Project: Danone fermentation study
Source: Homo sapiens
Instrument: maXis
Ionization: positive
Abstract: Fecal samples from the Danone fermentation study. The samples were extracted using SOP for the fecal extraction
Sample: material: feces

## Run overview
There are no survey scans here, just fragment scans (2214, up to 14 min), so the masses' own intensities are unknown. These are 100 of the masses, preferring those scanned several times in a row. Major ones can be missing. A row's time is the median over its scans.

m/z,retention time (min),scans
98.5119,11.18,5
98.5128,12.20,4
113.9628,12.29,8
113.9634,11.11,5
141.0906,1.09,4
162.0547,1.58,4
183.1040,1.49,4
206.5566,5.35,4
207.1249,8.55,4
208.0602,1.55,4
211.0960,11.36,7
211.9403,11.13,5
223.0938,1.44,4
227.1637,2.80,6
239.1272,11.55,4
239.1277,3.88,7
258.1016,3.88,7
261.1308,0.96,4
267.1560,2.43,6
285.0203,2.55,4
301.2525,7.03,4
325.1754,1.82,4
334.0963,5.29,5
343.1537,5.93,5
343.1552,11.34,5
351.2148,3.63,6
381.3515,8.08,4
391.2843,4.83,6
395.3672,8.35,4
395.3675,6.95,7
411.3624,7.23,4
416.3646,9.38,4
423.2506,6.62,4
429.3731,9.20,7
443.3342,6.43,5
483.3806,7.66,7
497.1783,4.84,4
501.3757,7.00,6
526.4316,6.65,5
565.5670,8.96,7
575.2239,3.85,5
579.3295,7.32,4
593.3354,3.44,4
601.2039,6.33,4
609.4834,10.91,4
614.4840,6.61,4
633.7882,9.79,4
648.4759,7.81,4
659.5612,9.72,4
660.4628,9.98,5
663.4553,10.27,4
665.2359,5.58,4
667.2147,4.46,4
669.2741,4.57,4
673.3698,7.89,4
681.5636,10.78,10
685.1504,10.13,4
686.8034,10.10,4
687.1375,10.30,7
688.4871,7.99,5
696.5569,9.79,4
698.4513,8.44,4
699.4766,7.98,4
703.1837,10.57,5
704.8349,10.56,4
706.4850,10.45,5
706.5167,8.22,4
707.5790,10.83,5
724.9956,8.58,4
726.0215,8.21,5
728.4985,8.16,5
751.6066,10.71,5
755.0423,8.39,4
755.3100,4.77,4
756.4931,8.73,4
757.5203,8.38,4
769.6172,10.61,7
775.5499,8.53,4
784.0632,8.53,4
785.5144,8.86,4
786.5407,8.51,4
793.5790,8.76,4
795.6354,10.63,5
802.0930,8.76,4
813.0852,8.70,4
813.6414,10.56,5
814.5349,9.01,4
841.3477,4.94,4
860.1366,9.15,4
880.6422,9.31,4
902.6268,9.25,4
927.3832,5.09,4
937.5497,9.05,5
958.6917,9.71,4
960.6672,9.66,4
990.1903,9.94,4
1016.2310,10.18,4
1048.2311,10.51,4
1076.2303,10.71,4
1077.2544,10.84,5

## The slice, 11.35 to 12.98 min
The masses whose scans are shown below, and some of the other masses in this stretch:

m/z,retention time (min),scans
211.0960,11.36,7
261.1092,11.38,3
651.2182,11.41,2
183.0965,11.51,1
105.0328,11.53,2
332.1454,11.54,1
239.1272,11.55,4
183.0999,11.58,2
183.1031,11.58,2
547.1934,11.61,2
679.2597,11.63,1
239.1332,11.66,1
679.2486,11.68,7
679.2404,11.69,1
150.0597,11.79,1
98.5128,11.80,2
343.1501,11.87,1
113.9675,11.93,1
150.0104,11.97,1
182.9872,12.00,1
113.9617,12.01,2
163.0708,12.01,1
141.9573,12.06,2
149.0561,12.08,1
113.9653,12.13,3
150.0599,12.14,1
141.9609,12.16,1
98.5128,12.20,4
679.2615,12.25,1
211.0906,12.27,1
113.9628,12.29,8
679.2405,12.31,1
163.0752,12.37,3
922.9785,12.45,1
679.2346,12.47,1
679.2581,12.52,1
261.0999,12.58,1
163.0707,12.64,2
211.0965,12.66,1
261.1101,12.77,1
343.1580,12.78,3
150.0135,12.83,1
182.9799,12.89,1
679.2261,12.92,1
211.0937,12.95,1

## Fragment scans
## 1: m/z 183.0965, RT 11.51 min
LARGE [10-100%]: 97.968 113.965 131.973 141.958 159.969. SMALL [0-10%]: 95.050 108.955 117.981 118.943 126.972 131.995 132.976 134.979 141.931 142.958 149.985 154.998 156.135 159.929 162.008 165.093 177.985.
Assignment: Reads as inorganic or metal-containing ion.

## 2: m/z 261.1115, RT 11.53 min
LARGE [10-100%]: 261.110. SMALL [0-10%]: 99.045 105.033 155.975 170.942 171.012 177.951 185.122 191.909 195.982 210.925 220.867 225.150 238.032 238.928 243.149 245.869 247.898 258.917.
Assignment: Best ion formula, uncertain: C15H17O4+. A better scan would help confirm this.

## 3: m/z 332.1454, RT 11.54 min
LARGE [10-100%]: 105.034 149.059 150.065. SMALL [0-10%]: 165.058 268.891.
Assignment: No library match. No confident formula.

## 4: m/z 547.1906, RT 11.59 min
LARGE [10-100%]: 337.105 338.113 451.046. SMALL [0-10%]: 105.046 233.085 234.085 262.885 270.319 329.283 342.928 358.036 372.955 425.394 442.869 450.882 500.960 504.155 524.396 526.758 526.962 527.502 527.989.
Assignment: Best ion formula, uncertain: C30H31N2O6S+.
Peak formulas, by exact mass: 233.085 C10H17O4S+ | 358.036 C17H12NO6S+

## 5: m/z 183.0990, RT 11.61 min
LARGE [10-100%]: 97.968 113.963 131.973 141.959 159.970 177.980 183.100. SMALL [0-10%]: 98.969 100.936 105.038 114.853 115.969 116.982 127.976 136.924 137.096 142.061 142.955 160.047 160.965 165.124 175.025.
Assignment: Reads as inorganic or metal-containing ion.

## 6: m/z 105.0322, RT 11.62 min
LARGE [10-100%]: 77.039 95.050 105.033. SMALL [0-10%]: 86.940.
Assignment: Ion formula C7H5O+; adduct and structure open.

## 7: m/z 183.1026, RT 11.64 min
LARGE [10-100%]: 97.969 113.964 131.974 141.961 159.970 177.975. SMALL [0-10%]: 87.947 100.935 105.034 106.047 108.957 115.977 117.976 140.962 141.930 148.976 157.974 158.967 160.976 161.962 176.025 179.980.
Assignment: Reads as inorganic or metal-containing ion.

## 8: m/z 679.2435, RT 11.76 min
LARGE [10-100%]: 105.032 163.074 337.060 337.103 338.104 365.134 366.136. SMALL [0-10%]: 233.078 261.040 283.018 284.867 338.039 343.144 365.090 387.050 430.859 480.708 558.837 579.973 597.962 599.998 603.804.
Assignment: Best ion formula, uncertain: C35H35N8O5S+.
Chance of each structure for C35H34N8O5S [M+H]+: 21% [C-]#[N+]C(=Cc1cc2c(s1)-c1ccc(N(C)CCOC(=O)NCc3ccc(COc4nc(N)nc5nc[nH]c45)cc3)cc1C2(C)C)C(=O)OC | 11% COC(=O)C(C#N)=Cc1cc2c(s1)-c1ccc(N(C)CCOC(=O)NCc3ccc(COc4nc(N)nc5nc[nH]c45)cc3)cc1C2(C)C | 68% something else
Peak formulas, by exact mass: 105.032 C5H3N3+• | 163.074 C10H11O2+

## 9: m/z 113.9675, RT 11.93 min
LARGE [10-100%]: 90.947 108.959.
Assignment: Reads as inorganic or metal-containing ion. A better scan would help confirm this.

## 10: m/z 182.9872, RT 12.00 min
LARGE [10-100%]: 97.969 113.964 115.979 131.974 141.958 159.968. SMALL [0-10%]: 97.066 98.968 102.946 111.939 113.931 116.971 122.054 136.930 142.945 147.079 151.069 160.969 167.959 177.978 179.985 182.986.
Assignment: Reads as inorganic or metal-containing ion.

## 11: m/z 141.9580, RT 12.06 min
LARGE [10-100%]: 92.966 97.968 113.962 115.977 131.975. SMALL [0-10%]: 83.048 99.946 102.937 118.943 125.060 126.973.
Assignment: Reads as inorganic or metal-containing ion.

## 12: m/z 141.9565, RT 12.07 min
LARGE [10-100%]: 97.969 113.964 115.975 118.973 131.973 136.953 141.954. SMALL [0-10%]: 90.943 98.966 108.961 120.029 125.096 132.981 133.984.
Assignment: Reads as inorganic or metal-containing ion.

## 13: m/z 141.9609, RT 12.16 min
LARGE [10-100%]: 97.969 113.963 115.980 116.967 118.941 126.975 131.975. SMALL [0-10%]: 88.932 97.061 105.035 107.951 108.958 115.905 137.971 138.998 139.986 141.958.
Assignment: Reads as inorganic or metal-containing ion.

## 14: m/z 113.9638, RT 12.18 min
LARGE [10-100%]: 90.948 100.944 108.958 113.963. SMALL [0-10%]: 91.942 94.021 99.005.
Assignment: Reads as inorganic or metal-containing ion.

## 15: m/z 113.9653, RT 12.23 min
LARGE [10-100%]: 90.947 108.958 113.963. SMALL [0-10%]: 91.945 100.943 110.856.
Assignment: Reads as inorganic or metal-containing ion. A better scan would help confirm this.

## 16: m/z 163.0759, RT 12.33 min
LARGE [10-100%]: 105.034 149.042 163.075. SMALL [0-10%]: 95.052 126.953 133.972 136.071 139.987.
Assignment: Likely formula C10H10O2 ([M+H]+, ion C10H11O2+).
Chance of each structure for C10H10O2 [M+H]+: 44% Benzoylacetone, CC(=O)CC(=O)c1ccccc1 | 9% Allyl benzoate, C=CCOC(=O)c1ccccc1 | 8% 1-(7-methoxycyclohepta-1,3,4,6-tetraen-1-yl)ethanone, COC1=CC=C=CC=C1C(C)=O | 39% something else
Peak formulas, by exact mass: 105.034 C7H5O+ | 163.075 precursor

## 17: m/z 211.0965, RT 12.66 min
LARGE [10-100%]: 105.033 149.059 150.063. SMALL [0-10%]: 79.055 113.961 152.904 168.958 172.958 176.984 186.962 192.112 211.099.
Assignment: Likely 2-(2-Hydroxyethoxy)ethyl benzoate, O=C(OCCOCCO)c1ccccc1 (C11H14O4, [M+H]+). Likely class: Benzene and substituted derivatives. A better scan would help confirm this.
Chance of each structure for C11H14O4 [M+H]+: 76% 2-(2-Hydroxyethoxy)ethyl benzoate, O=C(OCCOCCO)c1ccccc1 | 24% something else
Peak formulas, by exact mass: 79.055 C6H7+ (piece *c1ccccc1) | 105.033 C7H5O+ benzoyl | 149.059 C9H9O2+ (piece *CCOC(=O)c1ccccc1)

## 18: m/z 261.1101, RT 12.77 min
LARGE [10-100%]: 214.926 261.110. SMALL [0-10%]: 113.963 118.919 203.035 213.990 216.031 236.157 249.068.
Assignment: Ion formula C13H18NaO4+; adduct and structure open. This ion alone may not settle the call.

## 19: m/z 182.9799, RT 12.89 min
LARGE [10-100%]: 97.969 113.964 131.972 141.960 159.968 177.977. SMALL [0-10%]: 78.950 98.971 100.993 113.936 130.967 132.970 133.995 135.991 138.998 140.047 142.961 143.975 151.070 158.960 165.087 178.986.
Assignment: Reads as inorganic or metal-containing ion.

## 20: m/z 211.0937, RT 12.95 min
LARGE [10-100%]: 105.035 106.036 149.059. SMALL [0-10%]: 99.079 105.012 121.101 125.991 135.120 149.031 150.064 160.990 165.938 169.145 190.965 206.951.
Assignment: Best ion formula, uncertain: C9H16NaO4+. The call may need more than this one scan.

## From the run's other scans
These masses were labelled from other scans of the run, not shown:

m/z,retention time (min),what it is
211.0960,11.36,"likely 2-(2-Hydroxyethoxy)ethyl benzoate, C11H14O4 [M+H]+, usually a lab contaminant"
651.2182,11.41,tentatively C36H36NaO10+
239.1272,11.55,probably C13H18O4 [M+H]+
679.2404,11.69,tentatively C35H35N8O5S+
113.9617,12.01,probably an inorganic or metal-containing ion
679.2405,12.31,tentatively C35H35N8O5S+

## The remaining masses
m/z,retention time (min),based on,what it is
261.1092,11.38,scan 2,tentatively C15H17O4+
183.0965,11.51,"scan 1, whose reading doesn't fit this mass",unknown
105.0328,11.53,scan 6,probably C7H5O+
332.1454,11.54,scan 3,unknown
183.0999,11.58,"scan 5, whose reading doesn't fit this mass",unknown
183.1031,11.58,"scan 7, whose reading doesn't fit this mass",unknown
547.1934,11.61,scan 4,tentatively C30H31N2O6S+
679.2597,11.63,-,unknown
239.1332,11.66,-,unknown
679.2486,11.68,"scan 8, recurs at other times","tentatively C35H35N8O5S+ (perhaps background, or a peak's tail)"
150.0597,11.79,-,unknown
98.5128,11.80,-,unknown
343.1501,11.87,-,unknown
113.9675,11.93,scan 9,probably an inorganic or metal-containing ion
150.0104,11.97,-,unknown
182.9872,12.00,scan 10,probably an inorganic or metal-containing ion
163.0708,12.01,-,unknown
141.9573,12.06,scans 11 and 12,probably an inorganic or metal-containing ion
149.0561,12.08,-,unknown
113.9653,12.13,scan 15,probably an inorganic or metal-containing ion
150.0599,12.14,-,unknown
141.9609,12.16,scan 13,probably an inorganic or metal-containing ion
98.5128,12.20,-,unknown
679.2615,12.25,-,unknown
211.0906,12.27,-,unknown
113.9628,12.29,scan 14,probably an inorganic or metal-containing ion
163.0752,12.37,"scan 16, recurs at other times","probably C10H10O2 [M+H]+ (perhaps background, or a peak's tail)"
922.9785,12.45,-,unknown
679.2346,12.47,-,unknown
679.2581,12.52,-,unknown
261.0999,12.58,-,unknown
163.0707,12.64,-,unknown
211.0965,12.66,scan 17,"likely 2-(2-Hydroxyethoxy)ethyl benzoate, C11H14O4 [M+H]+, usually a lab contaminant"
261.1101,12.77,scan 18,probably C13H18NaO4+
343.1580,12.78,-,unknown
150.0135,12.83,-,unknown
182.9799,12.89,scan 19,probably an inorganic or metal-containing ion
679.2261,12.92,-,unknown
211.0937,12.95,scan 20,tentatively C9H16NaO4+